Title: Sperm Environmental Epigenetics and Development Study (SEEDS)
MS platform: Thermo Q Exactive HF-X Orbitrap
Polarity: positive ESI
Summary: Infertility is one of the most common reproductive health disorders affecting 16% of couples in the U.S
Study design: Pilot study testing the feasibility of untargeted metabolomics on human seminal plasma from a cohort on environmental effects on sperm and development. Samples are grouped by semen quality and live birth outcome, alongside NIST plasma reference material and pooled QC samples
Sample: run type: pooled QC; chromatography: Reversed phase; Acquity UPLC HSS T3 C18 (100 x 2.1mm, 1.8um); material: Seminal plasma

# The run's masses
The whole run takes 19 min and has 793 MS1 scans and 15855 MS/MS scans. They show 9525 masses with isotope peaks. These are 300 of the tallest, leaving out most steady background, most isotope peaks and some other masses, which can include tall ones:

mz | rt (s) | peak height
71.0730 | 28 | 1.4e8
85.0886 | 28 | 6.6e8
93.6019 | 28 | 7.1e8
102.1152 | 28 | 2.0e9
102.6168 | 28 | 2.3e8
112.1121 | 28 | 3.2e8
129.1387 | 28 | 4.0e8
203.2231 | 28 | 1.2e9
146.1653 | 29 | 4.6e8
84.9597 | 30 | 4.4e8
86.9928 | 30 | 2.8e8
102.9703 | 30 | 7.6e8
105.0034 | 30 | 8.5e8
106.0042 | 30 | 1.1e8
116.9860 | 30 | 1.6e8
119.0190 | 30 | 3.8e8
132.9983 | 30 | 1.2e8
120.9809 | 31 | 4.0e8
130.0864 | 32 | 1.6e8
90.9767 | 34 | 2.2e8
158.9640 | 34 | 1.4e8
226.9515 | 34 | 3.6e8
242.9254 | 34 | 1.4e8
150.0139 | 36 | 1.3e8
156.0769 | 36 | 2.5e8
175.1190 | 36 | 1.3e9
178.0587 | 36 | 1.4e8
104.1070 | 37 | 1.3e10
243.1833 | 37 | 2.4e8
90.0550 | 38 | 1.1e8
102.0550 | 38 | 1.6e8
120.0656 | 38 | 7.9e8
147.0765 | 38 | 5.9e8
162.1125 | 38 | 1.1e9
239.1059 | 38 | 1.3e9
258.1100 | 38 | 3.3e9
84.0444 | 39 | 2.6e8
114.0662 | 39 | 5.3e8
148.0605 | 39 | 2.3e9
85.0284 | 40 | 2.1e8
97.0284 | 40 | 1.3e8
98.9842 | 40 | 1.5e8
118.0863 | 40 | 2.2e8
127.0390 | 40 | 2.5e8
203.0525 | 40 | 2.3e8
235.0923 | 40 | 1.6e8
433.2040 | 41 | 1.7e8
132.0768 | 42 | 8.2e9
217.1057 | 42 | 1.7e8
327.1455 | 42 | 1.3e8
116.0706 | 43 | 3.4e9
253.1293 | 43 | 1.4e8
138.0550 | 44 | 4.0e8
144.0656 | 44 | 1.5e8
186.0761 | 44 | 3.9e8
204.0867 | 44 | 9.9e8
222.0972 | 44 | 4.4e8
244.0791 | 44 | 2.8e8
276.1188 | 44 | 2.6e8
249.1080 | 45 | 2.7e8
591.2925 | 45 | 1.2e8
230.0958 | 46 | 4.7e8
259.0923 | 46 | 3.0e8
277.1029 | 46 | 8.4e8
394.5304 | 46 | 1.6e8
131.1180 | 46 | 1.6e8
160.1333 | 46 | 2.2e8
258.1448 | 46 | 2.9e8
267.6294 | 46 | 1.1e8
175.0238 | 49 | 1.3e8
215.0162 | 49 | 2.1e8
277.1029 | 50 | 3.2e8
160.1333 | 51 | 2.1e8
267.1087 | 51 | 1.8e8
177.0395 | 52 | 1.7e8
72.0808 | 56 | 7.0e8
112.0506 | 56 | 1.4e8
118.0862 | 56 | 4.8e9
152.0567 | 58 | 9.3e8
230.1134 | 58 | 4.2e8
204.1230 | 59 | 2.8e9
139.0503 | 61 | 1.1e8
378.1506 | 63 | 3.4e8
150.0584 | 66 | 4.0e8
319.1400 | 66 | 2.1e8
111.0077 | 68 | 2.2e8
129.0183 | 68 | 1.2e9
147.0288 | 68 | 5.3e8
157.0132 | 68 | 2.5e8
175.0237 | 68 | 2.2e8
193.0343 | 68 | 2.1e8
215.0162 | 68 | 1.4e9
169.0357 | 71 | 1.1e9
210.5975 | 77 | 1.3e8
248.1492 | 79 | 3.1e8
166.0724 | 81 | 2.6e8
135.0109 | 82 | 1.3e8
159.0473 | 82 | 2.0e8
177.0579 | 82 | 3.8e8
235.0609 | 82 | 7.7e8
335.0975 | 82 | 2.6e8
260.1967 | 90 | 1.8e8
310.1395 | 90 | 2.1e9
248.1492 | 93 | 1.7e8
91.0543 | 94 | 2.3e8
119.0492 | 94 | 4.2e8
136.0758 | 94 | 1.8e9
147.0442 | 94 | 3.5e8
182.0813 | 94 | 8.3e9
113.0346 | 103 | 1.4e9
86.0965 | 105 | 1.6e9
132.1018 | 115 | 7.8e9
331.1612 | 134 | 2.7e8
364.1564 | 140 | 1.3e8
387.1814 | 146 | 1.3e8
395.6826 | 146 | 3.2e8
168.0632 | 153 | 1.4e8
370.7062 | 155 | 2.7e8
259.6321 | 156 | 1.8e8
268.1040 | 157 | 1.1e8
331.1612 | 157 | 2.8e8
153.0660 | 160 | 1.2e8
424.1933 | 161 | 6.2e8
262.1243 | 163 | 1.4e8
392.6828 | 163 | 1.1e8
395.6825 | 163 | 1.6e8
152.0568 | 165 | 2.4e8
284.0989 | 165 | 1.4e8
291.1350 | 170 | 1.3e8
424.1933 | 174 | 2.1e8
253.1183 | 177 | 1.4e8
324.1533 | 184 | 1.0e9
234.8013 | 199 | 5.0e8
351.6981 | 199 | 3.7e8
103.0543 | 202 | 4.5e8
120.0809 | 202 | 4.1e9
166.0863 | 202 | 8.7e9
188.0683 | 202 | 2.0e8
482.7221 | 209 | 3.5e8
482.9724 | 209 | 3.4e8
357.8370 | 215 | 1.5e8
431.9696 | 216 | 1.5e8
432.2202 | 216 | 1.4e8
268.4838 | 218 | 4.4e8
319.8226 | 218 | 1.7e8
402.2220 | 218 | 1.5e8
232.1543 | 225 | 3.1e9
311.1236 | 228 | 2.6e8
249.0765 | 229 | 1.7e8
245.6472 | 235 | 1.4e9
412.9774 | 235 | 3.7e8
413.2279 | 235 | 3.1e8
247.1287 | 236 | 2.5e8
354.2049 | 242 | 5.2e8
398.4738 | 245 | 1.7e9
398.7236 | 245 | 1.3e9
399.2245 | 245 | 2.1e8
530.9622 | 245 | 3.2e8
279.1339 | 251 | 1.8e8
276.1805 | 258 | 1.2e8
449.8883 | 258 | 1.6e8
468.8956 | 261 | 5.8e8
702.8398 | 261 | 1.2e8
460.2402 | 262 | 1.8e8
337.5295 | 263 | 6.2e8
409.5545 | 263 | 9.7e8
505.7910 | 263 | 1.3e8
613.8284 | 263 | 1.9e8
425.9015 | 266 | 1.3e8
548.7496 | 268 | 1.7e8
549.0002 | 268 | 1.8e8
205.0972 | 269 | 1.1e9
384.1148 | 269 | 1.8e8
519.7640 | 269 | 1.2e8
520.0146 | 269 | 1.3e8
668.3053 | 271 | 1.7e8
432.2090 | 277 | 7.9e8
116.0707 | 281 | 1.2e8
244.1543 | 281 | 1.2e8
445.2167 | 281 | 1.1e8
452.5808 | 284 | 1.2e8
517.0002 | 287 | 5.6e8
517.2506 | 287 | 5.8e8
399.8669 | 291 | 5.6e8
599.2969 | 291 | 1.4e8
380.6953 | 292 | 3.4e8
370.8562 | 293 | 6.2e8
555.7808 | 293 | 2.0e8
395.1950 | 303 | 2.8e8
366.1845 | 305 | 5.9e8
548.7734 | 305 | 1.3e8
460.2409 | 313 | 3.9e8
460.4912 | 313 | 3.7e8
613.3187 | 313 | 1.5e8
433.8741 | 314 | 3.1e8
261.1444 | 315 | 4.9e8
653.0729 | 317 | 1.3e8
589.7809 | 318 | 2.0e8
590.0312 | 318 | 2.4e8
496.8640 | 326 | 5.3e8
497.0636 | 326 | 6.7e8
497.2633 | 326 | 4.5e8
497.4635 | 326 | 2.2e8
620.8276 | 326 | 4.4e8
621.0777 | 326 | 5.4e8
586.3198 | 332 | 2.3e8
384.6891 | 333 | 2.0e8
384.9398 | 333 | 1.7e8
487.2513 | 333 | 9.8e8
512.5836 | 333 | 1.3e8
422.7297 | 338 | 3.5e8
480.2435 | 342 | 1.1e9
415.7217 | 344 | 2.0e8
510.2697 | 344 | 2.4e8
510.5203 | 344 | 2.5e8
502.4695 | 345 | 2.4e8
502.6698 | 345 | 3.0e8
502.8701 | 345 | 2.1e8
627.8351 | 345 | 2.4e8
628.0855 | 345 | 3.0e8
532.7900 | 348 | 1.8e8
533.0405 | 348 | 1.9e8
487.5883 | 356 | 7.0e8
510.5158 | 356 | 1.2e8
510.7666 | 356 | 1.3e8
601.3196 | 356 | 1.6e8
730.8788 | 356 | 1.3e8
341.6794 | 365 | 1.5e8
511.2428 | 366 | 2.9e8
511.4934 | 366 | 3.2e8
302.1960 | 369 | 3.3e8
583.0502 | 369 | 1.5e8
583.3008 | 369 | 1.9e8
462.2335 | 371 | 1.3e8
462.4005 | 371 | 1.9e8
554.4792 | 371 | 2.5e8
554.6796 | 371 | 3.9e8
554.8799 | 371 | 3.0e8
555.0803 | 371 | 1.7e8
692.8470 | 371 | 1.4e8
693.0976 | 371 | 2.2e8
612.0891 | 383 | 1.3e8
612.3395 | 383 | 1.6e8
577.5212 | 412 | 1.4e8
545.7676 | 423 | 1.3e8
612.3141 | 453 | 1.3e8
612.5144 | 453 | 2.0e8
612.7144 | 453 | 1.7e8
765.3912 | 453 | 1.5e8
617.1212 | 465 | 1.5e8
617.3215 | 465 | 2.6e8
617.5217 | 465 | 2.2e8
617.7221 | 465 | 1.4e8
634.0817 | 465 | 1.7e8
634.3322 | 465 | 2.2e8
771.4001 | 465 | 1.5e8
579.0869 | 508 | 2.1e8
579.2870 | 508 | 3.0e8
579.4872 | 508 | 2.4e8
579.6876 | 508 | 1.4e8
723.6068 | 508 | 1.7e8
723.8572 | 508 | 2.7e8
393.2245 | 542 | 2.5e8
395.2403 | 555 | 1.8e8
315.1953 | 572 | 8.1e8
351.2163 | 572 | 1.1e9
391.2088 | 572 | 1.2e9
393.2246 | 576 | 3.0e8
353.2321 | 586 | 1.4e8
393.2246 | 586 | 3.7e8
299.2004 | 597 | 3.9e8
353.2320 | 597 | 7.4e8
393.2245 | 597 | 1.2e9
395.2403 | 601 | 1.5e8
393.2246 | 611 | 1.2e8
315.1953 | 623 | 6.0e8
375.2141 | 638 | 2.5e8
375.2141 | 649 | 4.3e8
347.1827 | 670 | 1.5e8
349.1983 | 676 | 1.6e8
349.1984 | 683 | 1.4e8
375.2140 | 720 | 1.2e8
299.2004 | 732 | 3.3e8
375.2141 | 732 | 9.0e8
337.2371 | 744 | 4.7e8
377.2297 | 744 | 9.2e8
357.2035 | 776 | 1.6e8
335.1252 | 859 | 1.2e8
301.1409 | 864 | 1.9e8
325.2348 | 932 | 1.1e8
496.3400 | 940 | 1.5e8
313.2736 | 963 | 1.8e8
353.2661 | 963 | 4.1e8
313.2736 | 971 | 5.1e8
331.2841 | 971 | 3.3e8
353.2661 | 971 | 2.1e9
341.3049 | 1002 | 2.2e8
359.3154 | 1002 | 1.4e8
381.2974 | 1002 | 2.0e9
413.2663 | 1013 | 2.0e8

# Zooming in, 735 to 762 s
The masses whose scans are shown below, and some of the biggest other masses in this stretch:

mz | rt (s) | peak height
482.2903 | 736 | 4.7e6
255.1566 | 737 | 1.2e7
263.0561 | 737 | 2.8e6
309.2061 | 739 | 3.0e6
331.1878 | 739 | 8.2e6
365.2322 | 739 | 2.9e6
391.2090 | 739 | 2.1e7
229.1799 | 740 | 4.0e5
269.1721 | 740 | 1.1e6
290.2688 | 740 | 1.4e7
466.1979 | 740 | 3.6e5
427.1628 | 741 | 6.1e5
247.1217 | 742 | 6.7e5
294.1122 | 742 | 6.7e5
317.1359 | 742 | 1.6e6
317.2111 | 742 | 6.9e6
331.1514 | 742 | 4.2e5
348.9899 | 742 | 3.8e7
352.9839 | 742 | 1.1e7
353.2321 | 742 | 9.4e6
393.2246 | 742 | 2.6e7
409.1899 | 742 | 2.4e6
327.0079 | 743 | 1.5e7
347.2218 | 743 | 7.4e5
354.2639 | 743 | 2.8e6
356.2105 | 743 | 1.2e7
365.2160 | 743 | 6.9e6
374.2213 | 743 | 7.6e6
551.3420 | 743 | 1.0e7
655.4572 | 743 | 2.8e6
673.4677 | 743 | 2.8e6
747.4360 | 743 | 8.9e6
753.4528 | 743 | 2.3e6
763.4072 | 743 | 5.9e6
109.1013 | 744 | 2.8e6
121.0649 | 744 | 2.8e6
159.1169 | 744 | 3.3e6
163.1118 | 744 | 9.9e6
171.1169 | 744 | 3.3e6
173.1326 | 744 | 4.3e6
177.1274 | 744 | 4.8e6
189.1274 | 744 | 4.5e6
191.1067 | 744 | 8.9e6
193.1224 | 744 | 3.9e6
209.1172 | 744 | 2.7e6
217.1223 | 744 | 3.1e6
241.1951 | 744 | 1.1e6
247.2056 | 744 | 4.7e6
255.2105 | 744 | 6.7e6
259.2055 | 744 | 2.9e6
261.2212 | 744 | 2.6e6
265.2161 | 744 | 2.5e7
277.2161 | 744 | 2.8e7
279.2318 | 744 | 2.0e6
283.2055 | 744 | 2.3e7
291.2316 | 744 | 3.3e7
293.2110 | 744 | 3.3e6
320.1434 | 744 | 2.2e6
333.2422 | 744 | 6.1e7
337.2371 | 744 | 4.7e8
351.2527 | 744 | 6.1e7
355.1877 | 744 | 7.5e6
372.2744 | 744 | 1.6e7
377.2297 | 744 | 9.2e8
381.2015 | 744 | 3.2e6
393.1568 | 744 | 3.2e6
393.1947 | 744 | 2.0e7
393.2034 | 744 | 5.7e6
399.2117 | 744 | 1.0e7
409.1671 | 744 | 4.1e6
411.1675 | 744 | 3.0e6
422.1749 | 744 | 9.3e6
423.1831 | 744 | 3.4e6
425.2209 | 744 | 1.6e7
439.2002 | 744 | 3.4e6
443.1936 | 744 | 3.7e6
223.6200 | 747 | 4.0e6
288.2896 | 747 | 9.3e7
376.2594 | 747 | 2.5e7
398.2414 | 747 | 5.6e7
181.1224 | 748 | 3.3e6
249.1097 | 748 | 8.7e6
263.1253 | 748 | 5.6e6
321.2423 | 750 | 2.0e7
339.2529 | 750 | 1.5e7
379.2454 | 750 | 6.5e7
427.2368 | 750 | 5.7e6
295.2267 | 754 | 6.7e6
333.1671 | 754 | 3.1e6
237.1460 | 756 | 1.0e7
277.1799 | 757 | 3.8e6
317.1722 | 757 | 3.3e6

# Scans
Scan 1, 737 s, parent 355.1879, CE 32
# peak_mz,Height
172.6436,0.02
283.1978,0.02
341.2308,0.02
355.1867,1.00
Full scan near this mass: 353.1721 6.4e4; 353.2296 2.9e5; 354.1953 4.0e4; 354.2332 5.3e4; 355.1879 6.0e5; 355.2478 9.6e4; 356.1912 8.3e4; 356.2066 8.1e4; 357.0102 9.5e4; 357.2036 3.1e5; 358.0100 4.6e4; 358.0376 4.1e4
Ion formula C20H28NaO4+; adduct and structure open. This scan alone may not settle the call.

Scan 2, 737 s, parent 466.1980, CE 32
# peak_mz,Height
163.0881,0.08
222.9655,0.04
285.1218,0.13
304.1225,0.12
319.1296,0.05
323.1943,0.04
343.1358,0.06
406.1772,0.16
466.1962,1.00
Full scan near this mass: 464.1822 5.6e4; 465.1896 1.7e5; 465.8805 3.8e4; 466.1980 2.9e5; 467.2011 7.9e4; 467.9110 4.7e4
Tentative composition C25H28N3O6+. This scan alone may not settle the call.

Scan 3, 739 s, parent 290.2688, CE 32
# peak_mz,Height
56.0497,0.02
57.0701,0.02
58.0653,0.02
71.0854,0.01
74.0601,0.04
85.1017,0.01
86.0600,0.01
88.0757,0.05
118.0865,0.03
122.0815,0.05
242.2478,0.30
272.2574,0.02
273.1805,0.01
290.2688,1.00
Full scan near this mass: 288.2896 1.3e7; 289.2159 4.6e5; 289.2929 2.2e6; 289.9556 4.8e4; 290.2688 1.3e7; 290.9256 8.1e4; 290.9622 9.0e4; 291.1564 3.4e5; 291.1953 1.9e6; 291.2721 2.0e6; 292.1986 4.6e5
Ion formula C16H36NO3+; adduct and structure open. (p = 0.99). Likely class: Organonitrogen compounds.
Fragment ions:
290.2688 precursor
242.2478 C15H32NO+ (CH4O2 lost)
122.0815 C4H12NO3+
118.0865 C5H12NO2+
88.0757 C4H10NO+
74.0601 C3H8NO+
71.0854 C5H11+
58.0653 C3H8N+
57.0701 C4H9+
56.0497 C3H6N+

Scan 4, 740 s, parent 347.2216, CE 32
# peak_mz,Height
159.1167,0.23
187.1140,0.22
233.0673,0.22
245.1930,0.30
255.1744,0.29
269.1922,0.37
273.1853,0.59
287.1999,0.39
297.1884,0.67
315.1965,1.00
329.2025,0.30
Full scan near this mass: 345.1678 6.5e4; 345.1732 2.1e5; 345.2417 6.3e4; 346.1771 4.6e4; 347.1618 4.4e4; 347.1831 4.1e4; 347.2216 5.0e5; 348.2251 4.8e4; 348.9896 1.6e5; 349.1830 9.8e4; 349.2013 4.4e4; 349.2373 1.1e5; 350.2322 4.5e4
Ion formula C21H31O4+; adduct and structure open. (p = 0.96).
Fragment ions:
315.1965 C20H27O3+ (CH4O lost)
287.1999 C19H27O2+ (C2H4O2 lost)
273.1853 C18H25O2+ (C3H6O2 lost)
255.1744 C18H23O+ (C3H8O3 lost)
159.1167 C12H15+

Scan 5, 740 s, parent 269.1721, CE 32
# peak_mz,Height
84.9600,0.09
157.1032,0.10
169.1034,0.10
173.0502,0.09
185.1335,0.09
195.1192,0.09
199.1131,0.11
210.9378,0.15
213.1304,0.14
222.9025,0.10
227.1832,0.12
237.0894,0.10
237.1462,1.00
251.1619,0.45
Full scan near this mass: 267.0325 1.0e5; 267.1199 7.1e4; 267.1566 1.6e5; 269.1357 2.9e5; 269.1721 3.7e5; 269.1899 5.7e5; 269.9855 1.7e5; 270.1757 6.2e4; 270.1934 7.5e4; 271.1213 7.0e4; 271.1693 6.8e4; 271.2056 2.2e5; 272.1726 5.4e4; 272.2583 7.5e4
Tentative composition C13H26NaO4+. May be an in-source fragment. (p = 0.55) The spectrum may be mixed.
Fragment ions:
251.1619 C13H24NaO3+ (H2O lost)
237.1462 C12H22NaO3+ (CH4O lost)

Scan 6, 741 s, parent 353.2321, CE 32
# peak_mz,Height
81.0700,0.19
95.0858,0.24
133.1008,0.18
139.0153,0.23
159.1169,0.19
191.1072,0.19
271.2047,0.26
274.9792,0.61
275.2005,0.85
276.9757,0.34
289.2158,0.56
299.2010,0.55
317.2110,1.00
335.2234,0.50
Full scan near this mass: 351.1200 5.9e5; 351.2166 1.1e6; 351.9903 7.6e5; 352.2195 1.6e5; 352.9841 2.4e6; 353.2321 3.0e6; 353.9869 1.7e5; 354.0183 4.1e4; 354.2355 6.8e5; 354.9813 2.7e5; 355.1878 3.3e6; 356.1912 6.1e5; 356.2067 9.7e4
Ion C20H33O5+, likely [M+H]+ of C20H32O5; structure open. (p = 0.82).
Fragment ions:
317.2110 C20H29O3+ (2 H2O lost)
299.2010 C20H27O2+ (3 H2O lost)
289.2158 C19H29O2+ (CH2O2 + H2O lost)
275.2005 C18H27O2+ (C2H6O3 lost)
191.1072 C12H15O2+
159.1169 C12H15+
133.1008 C10H13+
95.0858 C7H11+
81.0700 C6H9+

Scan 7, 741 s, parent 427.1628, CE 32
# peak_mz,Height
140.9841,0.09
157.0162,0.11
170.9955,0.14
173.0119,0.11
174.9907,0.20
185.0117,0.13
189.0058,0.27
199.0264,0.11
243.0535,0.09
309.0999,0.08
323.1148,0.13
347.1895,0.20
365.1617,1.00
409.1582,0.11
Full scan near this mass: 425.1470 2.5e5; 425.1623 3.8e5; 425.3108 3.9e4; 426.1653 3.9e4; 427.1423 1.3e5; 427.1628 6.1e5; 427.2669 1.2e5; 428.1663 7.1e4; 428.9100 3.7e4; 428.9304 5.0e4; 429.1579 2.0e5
Ranked ion formulas (unconfirmed): C20H28ClN2O6+ 0.34. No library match.

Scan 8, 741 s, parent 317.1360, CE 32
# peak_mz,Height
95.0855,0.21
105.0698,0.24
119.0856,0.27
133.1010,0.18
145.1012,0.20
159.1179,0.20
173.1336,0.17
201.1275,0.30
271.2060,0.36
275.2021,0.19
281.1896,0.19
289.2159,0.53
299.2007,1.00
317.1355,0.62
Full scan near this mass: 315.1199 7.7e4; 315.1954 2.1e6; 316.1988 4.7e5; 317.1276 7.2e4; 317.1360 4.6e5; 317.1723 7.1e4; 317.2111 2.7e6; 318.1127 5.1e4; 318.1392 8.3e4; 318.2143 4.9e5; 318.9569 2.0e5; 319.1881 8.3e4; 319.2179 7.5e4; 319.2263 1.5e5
Ion C16H22NaO5+, likely [M+Na]+ of C16H22O5; structure open. (p = 0.81) The spectrum may be mixed.
Fragment ions:
317.1355 precursor
201.1275 C14H17O+
173.1336 C13H17+
159.1179 C12H15+
145.1012 C11H13+
133.1010 C10H13+
119.0856 C9H11+
105.0698 C8H9+
95.0855 C7H11+

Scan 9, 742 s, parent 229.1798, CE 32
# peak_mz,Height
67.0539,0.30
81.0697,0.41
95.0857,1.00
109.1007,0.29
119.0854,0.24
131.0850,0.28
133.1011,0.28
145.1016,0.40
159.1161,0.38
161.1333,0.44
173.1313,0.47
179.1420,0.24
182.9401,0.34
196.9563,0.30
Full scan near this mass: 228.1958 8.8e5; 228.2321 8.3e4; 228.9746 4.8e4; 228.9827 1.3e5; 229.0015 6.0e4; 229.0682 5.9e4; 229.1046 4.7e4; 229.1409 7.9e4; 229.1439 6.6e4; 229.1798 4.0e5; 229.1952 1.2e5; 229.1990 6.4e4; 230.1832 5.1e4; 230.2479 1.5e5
Small ions: 109.1007 C8H13+, 95.0857 C7H11+, 81.0697 C6H9+, 67.0539 C5H7+. No formula scored well. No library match. The spectrum may be mixed.

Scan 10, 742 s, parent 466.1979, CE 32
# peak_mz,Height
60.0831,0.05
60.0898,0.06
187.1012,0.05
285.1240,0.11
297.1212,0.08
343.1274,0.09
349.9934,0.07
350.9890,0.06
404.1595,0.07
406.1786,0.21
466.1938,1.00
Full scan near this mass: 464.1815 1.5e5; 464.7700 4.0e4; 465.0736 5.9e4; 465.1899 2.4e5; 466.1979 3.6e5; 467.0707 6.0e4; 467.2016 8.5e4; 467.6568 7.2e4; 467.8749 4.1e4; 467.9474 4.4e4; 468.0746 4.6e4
Ranked ion formulas (unconfirmed): C23H30F2N3O3S+ 0.44. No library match.

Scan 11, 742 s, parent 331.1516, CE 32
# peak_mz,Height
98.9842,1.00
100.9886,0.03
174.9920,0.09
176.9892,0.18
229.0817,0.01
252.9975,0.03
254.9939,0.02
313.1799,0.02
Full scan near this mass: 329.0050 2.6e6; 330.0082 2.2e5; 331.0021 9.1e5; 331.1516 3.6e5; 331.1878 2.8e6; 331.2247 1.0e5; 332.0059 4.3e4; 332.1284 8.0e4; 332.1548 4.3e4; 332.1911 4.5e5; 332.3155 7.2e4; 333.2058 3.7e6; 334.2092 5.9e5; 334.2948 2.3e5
Ranked ion formulas (unconfirmed): C12H28O8P+ 0.56. The first would be C12H27O8P as [M+H]+. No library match. The spectrum may be mixed.

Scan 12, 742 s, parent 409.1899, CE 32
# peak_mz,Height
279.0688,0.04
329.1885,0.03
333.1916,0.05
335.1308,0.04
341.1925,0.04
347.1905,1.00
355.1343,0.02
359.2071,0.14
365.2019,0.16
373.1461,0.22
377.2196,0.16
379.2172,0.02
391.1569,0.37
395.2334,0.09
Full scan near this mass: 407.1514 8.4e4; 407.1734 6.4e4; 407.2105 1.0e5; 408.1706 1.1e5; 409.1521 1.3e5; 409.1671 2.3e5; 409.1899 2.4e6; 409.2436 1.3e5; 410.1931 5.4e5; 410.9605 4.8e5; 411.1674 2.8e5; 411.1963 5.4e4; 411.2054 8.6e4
Ranked ion formulas (unconfirmed): C19H29N4O4S+ 0.09. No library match.

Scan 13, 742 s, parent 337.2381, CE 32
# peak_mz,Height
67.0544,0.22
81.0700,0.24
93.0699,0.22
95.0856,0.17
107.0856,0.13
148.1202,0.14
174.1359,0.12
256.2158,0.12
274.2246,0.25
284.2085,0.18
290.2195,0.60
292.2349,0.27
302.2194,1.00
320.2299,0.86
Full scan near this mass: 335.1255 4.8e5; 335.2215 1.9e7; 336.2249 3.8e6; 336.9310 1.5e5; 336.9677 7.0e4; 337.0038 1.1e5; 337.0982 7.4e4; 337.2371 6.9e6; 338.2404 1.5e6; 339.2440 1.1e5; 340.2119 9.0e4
Small ions: 107.0856 C8H11+, 95.0856 C7H11+, 93.0699 C7H9+, 81.0700 C6H9+, 67.0544 C5H7+. No formula scored well. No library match.

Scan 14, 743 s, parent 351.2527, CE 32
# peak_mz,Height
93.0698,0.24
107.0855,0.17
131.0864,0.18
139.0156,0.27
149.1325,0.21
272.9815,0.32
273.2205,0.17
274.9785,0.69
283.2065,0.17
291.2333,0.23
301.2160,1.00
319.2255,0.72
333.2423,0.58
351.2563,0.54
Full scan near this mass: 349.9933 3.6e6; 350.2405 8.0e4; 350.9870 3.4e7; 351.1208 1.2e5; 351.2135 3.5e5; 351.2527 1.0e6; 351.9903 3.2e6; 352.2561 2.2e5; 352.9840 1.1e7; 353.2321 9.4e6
Ion formula C21H35O4+; adduct and structure open. (p = 1.00).
Fragment ions:
351.2563 precursor
333.2423 C21H33O3+ (H2O lost)
301.2160 C20H29O2+
283.2065 C20H27O+
149.1325 C11H17+
131.0864 C10H11+
107.0855 C8H11+
93.0698 C7H9+

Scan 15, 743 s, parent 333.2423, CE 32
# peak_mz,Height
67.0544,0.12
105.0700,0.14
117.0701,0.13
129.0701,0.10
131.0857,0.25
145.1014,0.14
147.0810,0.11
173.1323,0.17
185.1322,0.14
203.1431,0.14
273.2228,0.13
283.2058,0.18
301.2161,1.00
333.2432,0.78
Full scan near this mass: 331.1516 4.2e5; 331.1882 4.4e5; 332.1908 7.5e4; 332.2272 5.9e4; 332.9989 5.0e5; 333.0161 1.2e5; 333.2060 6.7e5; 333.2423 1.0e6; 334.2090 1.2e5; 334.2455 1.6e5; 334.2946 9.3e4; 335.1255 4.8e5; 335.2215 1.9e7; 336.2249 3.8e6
Ion formula C21H33O3+; adduct and structure open. (p = 1.00).
Fragment ions:
333.2432 precursor
301.2161 C20H29O2+ (CH4O lost)
283.2058 C20H27O+
203.1431 C14H19O+
185.1322 C14H17+
173.1323 C13H17+
147.0810 C10H11O+
145.1014 C11H13+
131.0857 C10H11+
129.0701 C10H9+
117.0701 C9H9+
105.0700 C8H9+
67.0544 C5H7+
Structure candidates, most likely first:
CCCCCC(O)C=CC1C(=O)C=CC1CCCCCCC(=O)OC as [M+H-H2O]+, p=0.20
CCCCCC=CC=C1C=CC(=O)C1CCCCCCC(=O)OC as [M+H]+ (in silico), p=0.05
Prostaglandin A1 methyl ester, CCCCCC(O)C=CC1C=CC(=O)C1CCCCCCC(=O)OC as [M+H-H2O]+, p=0.03
something else, p=0.72

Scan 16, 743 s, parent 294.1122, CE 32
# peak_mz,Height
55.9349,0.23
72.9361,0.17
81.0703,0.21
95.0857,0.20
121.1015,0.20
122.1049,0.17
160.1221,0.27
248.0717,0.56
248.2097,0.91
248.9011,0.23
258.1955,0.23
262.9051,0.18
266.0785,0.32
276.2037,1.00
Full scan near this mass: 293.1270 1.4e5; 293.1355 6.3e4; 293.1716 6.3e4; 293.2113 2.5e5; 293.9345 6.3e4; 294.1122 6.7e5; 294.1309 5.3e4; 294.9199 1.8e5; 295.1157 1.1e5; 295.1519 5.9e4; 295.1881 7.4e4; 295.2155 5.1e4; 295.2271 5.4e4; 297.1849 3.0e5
Reads as iron adduct ion (FeC11H26O5+). This scan alone may not settle the call. (p = 0.81)

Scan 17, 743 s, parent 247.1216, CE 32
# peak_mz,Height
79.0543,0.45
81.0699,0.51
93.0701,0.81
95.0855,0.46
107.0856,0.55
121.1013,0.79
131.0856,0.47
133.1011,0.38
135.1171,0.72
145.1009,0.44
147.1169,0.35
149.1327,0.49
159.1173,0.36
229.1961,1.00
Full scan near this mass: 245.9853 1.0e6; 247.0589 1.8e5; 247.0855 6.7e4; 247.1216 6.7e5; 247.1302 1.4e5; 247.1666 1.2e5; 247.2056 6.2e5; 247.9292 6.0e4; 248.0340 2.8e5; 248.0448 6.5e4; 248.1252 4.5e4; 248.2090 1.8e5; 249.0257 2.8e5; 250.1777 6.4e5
Small ions: 145.1009 C11H13+, 135.1171 C10H15+, 131.0856 C10H11+, 121.1013 C9H13+, 107.0856 C8H11+, 95.0855 C7H11+, 93.0701 C7H9+, 81.0699 C6H9+, 79.0543 C6H7+. No formula scored well. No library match. The spectrum may be mixed.

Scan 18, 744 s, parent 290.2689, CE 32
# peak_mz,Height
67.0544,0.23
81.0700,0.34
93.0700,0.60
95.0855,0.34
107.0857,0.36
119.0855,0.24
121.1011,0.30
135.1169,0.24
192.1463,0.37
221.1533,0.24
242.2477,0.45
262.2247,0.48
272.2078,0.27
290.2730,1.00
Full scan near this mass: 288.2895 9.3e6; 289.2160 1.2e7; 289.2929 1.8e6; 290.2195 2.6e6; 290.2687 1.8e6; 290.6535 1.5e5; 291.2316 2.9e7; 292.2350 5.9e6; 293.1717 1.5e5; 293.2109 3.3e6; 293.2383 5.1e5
Small ions: 81.0700 C6H9+, 67.0544 C5H7+. No formula scored well. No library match. The spectrum may be mixed.

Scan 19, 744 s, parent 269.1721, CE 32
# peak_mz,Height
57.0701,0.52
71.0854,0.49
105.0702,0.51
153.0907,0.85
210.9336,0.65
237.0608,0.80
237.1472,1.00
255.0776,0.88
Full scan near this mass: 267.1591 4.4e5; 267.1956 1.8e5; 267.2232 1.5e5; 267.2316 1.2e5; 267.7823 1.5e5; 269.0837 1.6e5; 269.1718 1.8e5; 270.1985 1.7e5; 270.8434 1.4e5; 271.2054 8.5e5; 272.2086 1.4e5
Tentative composition C13H26NaO4+. May be an in-source fragment.

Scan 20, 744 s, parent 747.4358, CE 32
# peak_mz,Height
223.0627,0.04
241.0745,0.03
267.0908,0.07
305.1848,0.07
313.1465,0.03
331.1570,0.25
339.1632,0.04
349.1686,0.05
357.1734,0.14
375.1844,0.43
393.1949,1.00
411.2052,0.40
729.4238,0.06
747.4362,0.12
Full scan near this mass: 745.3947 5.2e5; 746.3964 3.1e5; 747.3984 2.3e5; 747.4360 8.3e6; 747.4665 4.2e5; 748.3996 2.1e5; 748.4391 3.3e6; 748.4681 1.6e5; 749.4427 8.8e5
Formula only (level 4): C40H55FN8O5, [M+H]+.
Fragment ions:
747.4362 precursor
729.4238 C40H54FN8O4+ (H2O lost)
357.1734 C19H22FN4O2+
331.1570 C17H20FN4O2+
305.1848 C10H22FN8O2+
223.0627 C9H8FN4O2+

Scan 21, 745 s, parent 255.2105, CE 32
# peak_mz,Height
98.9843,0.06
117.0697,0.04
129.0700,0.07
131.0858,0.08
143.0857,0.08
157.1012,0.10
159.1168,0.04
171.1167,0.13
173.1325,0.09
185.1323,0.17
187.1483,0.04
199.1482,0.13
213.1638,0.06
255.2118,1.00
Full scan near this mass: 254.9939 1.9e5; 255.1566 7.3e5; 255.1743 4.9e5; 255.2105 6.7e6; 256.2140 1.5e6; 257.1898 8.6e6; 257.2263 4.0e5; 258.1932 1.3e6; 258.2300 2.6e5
Ion formula C19H27+; adduct and structure open. (p = 0.99).
Fragment ions:
255.2118 precursor
213.1638 C16H21+ (C3H6 lost)
199.1482 C15H19+ (C4H8 lost)
187.1483 C14H19+ (C5H8 lost)
185.1323 C14H17+ (C5H10 lost)
173.1325 C13H17+ (C6H10 lost)
171.1167 C13H15+ (C6H12 lost)
159.1168 C12H15+ (C7H12 lost)
157.1012 C12H13+ (C7H14 lost)
143.0857 C11H11+
131.0858 C10H11+
129.0700 C10H9+
117.0697 C9H9+

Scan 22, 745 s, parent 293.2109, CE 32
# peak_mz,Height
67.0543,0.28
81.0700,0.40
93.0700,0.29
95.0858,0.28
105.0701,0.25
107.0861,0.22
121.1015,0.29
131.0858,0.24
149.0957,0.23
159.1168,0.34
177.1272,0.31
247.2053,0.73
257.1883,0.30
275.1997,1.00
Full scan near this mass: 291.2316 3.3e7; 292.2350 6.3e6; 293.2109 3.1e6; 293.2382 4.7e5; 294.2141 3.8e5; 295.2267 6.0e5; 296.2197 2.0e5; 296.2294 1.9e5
Neutral losses: H2O to 275.1997, CH2O2 to 247.2053. Small ions: 159.1168 C12H15+, 131.0858 C10H11+, 121.1015 C9H13+, 107.0861 C8H11+, 105.0701 C8H9+, 95.0858 C7H11+, 93.0700 C7H9+, 81.0700 C6H9+, 67.0543 C5H7+. No formula scored well. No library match.

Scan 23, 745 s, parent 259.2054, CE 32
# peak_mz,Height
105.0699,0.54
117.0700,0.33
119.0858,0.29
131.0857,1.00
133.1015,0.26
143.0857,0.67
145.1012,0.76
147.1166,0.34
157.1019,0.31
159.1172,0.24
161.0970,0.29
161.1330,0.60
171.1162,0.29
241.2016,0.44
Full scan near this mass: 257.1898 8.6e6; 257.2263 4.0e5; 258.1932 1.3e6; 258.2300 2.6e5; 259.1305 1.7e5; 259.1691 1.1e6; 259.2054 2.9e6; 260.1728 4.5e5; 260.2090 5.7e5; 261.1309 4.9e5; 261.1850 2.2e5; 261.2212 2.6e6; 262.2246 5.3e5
Ranked ion formulas (unconfirmed): C18H27O+ 0.80. Under C18H27O+: fragments: 171.1162 C13H15+, 161.1330 C12H17+, 161.0970 C11H13O+, 159.1172 C12H15+, 157.1019 C12H13+, 147.1166 C11H15+, 145.1012 C11H13+, 143.0857 C11H11+, 133.1015 C10H13+, 131.0857 C10H11+, 119.0858 C9H11+, 117.0700 C9H9+, 105.0699 C8H9+. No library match.

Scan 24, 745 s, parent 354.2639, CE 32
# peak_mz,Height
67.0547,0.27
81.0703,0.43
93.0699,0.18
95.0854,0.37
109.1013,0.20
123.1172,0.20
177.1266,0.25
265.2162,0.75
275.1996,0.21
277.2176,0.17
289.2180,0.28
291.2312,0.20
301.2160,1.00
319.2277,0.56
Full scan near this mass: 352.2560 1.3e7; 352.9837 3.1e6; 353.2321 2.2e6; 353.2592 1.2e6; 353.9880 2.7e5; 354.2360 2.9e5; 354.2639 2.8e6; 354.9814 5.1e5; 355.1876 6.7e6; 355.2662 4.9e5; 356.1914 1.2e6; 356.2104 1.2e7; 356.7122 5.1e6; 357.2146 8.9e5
[M+NH4]+ of C20H32O4; best candidate, uncertain: Prostaglandin A1, CCCCCC(O)C=CC1C=CC(=O)C1CCCCCCC(=O)O. (p = 0.58).
Fragment ions:
319.2277 C20H31O3+ (H2O + NH3 lost)
301.2160 C20H29O2+ (2 H2O + NH3 lost)
291.2312 C19H31O2+ (CH5NO2 lost)
265.2162 C17H29O2+ (C3H7NO2 lost)
177.1266 C12H17O+
123.1172 C9H15+
109.1013 C8H13+
95.0854 C7H11+
93.0699 C7H9+
81.0703 C6H9+
67.0547 C5H7+
Structure candidates for C20H32O4 [M+NH4]+, most likely first:
Prostaglandin A1, CCCCCC(O)C=CC1C=CC(=O)C1CCCCCCC(=O)O, p=0.58
Bicyclo Prostaglandin E1, CCCCC1C(=O)CCC2C(CCCCCCC(=O)O)C(=O)CC12, p=0.23
CCCCCCC#CC1C(O)CC(=O)C1CCCCCCC(=O)O, p=0.06
CCCCCC1=CCC2C(CC(=O)C2CCCCCCC(=O)O)O1, p=0.04
something else, p=0.09

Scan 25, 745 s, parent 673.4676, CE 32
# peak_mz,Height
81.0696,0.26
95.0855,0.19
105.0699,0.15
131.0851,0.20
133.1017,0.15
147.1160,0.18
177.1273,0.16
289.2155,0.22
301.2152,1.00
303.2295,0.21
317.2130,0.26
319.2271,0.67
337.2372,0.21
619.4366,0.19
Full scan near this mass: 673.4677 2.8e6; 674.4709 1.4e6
Elutes with scan 24, and the two masses fit one molecule, C20H32O4, as [M+NH4]+ there and [2M+H]+ here. The ion is then C40H65O8+.
Fragment ions:
619.4366 C40H59O5+ (3 H2O lost)
337.2372 C20H33O4+
319.2271 C20H31O3+
289.2155 C19H29O2+
177.1273 C12H17O+
133.1017 C10H13+
131.0851 C10H11+
105.0699 C8H9+
95.0855 C7H11+
81.0696 C6H9+

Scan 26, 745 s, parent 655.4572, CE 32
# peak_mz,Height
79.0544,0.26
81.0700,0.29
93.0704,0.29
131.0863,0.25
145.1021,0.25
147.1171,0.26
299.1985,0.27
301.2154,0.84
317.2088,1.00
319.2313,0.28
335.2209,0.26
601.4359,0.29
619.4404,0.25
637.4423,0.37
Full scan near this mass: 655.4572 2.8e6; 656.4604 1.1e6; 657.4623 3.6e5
Tentative composition C40H63O7+. This scan alone may not settle the call. (p = 0.81).
Fragment ions:
335.2209 C20H31O4+
301.2154 C20H29O2+
147.1171 C11H15+
145.1021 C11H13+
131.0863 C10H11+
93.0704 C7H9+
81.0700 C6H9+
79.0544 C6H7+

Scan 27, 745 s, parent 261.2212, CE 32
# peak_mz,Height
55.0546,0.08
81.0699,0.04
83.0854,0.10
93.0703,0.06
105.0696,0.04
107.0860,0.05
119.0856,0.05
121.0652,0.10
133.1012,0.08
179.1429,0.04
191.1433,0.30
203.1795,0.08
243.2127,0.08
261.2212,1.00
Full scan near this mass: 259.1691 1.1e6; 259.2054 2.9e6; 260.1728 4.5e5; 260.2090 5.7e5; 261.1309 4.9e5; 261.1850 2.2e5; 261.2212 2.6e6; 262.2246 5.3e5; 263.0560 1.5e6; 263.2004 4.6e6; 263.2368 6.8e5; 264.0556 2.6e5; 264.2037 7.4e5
Ion formula C18H29O+; adduct and structure open. (p = 1.00).
Fragment ions:
261.2212 precursor
203.1795 C15H23+ (C3H6O lost)
191.1433 C13H19O+ (C5H10 lost)
179.1429 C12H19O+ (C6H10 lost)
133.1012 C10H13+
121.0652 C8H9O+
119.0856 C9H11+
107.0860 C8H11+
105.0696 C8H9+
93.0703 C7H9+
83.0854 C6H11+
81.0699 C6H9+
55.0546 C4H7+

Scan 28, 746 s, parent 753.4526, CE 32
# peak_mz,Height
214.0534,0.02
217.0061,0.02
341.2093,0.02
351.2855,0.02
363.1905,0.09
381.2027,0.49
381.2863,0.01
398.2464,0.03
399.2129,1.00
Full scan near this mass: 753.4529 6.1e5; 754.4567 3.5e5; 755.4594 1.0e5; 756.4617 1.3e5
No formula scored well. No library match.

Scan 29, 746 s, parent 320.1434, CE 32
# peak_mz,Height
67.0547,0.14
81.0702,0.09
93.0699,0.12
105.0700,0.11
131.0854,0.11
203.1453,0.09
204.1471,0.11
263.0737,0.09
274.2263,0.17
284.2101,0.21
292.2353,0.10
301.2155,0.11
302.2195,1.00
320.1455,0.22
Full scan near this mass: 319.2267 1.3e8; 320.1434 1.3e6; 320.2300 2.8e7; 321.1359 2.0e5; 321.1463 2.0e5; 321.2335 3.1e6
Small ions: 131.0854 C10H11+, 105.0700 C8H9+, 93.0699 C7H9+, 81.0702 C6H9+, 67.0547 C5H7+. No formula scored well. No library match. The spectrum may be mixed.

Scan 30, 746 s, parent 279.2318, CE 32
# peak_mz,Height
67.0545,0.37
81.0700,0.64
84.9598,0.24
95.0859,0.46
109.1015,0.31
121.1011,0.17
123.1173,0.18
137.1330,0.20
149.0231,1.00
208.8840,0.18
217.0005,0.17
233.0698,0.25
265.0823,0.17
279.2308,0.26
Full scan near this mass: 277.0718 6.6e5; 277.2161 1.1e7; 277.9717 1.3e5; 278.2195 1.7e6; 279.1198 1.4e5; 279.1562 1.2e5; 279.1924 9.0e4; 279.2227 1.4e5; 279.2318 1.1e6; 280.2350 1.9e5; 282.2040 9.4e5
Ion formula C18H31O2+; adduct and structure open.

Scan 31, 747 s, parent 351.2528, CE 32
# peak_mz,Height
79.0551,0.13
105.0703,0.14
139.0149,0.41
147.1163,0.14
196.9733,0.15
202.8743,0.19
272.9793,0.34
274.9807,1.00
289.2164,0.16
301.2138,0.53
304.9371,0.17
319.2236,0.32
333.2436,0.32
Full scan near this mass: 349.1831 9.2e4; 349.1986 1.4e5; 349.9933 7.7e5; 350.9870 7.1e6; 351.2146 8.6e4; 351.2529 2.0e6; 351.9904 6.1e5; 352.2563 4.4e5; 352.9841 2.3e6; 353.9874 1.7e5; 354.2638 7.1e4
Ion formula C21H35O4+; adduct and structure open. This scan alone may not settle the call. The spectrum may be mixed.

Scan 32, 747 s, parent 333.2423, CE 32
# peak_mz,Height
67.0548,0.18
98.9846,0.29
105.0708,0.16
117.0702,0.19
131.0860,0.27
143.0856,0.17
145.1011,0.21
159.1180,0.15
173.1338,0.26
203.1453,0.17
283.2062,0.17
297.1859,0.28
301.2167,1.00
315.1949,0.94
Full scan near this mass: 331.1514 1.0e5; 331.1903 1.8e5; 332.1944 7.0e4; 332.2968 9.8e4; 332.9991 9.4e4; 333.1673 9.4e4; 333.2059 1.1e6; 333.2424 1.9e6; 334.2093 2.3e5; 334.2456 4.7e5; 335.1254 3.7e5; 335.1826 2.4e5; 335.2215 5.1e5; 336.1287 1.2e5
Neutral losses: CH4O to 301.2167. Small ions: 145.1011 C11H13+, 143.0856 C11H11+, 131.0860 C10H11+, 117.0702 C9H9+, 67.0548 C5H7+. No formula scored well. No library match.

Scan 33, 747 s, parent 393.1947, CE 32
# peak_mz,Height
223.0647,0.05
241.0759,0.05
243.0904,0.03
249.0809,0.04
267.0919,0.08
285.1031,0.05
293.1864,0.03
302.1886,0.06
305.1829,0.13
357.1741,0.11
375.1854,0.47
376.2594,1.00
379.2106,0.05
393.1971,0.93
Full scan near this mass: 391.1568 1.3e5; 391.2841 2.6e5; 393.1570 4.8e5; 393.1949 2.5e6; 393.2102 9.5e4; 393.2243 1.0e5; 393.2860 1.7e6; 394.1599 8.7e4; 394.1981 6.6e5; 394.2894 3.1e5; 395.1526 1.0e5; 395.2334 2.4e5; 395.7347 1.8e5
Neutral losses: H2O to 375.1854. No formula scored well. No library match. The spectrum may be mixed.

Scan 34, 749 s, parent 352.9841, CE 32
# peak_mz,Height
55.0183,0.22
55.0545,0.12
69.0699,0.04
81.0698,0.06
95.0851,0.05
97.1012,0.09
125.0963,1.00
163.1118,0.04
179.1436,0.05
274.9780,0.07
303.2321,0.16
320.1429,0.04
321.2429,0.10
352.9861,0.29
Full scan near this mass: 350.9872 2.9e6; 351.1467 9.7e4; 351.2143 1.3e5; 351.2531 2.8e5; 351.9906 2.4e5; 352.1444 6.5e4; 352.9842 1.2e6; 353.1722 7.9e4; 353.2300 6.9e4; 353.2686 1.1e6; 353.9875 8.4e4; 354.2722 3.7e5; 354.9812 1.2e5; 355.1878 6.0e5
Reads as inorganic or metal-containing ion. This scan alone may not settle the call. (p = 0.78) The spectrum may be mixed.

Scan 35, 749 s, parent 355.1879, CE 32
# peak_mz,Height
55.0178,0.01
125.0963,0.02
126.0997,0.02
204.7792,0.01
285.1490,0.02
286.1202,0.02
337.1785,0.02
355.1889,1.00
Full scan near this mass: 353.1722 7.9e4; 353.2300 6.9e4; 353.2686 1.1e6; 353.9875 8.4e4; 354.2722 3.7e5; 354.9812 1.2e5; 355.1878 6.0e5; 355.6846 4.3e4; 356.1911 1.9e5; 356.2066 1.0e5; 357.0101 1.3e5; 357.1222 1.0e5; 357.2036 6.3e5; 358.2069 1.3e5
Tentative composition C20H28NaO4+. (p = 0.80).
Fragment ions:
355.1889 precursor
337.1785 C20H26NaO3+ (H2O lost)
285.1490 C18H21O3+
125.0963 C8H13O+
55.0178 C3H3O+

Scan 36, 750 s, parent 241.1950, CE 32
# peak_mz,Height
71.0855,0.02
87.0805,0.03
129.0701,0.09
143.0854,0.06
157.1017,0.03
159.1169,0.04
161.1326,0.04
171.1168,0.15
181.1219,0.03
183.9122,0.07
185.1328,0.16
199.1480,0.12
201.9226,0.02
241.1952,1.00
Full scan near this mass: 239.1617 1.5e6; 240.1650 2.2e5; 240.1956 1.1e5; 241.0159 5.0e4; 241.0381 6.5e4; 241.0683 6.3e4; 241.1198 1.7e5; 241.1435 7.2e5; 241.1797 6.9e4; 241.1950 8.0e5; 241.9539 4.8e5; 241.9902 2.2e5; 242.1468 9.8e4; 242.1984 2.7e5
Tentative composition C18H25+. (p = 0.76) The spectrum may be mixed.
Fragment ions:
241.1952 precursor
199.1480 C15H19+ (C3H6 lost)
185.1328 C14H17+ (C4H8 lost)
171.1168 C13H15+ (C5H10 lost)
161.1326 C12H17+ (C6H8 lost)
159.1169 C12H15+ (C6H10 lost)
157.1017 C12H13+ (C6H12 lost)
143.0854 C11H11+ (C7H14 lost)
129.0701 C10H9+
71.0855 C5H11+

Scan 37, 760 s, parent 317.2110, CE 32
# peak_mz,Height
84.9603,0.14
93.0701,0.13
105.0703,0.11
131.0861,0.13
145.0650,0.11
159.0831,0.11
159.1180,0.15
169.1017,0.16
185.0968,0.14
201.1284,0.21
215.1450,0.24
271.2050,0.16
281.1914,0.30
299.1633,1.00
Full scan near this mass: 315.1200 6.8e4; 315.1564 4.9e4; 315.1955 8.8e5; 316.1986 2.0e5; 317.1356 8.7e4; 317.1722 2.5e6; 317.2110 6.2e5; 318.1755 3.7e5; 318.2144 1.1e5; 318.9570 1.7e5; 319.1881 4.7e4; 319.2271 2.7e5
Small ions: 169.1017 C13H13+, 131.0861 C10H11+, 105.0703 C8H9+, 93.0701 C7H9+. No formula scored well. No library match. The spectrum may be mixed.

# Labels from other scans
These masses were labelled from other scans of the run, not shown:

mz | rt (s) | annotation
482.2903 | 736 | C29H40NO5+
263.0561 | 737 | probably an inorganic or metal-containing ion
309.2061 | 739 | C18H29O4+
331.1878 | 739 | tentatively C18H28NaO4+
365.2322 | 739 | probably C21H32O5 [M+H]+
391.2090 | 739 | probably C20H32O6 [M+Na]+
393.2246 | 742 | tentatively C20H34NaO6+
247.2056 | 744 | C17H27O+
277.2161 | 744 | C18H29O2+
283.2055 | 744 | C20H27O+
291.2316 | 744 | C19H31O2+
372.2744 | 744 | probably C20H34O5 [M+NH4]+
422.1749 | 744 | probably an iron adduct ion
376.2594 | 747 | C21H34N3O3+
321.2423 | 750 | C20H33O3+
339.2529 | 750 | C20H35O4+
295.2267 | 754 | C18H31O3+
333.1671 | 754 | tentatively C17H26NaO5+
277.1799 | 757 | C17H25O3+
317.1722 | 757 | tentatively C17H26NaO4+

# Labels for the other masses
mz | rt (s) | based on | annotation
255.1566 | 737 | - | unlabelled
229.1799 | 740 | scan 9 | unlabelled
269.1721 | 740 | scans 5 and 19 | tentatively C13H26NaO4+ (the spectrum may be mixed)
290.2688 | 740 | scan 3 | C16H36NO3+
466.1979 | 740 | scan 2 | tentatively C25H28N3O6+
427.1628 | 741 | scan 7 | unlabelled
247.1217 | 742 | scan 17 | unlabelled
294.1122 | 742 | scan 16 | probably an iron adduct ion
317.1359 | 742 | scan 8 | probably C16H22O5 [M+Na]+ (the spectrum may be mixed)
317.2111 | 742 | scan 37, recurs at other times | unlabelled (perhaps background, or a peak's tail)
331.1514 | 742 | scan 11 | unlabelled
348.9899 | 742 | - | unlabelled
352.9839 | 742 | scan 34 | probably an inorganic or metal-containing ion
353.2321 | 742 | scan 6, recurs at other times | probably C20H32O5 [M+H]+ (perhaps background, or a peak's tail)
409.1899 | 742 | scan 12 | unlabelled
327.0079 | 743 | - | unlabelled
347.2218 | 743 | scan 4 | C21H31O4+
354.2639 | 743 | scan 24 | tentatively Prostaglandin A1, C20H32O4 [M+NH4]+
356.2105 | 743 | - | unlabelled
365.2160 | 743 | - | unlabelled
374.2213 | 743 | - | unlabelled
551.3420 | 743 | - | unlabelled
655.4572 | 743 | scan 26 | tentatively C40H63O7+
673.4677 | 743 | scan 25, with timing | probably [2M+H]+ of the molecule that gives 354.2639 (tentatively Prostaglandin A1)
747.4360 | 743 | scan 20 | probably C40H55FN8O5 [M+H]+
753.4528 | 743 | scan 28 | unlabelled
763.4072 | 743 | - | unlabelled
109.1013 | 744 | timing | probably an in-source fragment of the molecule that gives 354.2639 (tentatively Prostaglandin A1)
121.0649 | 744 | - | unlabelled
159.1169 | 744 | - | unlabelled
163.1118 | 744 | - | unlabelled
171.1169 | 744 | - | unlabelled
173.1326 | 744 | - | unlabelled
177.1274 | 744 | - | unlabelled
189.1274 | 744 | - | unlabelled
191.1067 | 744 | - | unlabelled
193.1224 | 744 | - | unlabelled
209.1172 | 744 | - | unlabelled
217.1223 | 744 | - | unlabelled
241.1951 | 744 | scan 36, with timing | probably [M+H-2H2O]+ of the molecule that gives 277.2161 (C18H28O2)
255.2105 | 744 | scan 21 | C19H27+
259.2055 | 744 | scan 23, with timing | probably [M+H-H2O]+ of the molecule that gives 277.2161 (C18H28O2)
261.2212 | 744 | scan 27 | C18H29O+
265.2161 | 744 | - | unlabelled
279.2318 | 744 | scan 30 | probably C18H31O2+
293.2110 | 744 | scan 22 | unlabelled
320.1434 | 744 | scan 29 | unlabelled
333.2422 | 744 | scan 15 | C21H33O3+
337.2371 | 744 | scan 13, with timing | probably [M+H]+ of the molecule that gives 354.2639 (tentatively Prostaglandin A1)
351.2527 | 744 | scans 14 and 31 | C21H35O4+
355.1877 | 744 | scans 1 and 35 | probably C20H28NaO4+
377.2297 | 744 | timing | probably [M+Na]+ of the molecule that gives 372.2744 (C20H34O5)
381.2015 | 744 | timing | probably [M+2Na-H]+ of the molecule that gives 354.2639 (tentatively Prostaglandin A1)
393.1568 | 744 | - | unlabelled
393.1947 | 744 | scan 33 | unlabelled
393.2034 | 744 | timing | probably [M+K]+ of the molecule that gives 372.2744 (C20H34O5)
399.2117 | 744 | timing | probably [M+2Na-H]+ of the molecule that gives 372.2744 (C20H34O5)
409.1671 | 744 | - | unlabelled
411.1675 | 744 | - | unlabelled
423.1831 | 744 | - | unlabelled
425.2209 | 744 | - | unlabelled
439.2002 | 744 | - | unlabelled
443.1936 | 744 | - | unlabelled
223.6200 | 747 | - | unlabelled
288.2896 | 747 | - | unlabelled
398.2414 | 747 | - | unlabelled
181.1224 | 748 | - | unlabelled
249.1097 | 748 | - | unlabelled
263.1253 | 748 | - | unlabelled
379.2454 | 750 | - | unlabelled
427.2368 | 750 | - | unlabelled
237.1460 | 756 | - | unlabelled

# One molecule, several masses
- At 743 s, 5 masses probably come from one molecule, tentatively Prostaglandin A1 (C20H32O4): 354.2639 [M+NH4]+, 337.2371 [M+H]+, 381.2015 [M+2Na-H]+, 673.4677 [2M+H]+ and 109.1013 fragment.
- At 744 s, 4 masses probably come from one molecule, C20H34O5: 372.2744 [M+NH4]+, 377.2297 [M+Na]+, 393.2034 [M+K]+ and 399.2117 [M+2Na-H]+.
- At 744 s, 3 masses probably come from one molecule, C18H28O2: 277.2161 [M+H]+, 259.2055 [M+H-H2O]+ and 241.1951 [M+H-2H2O]+.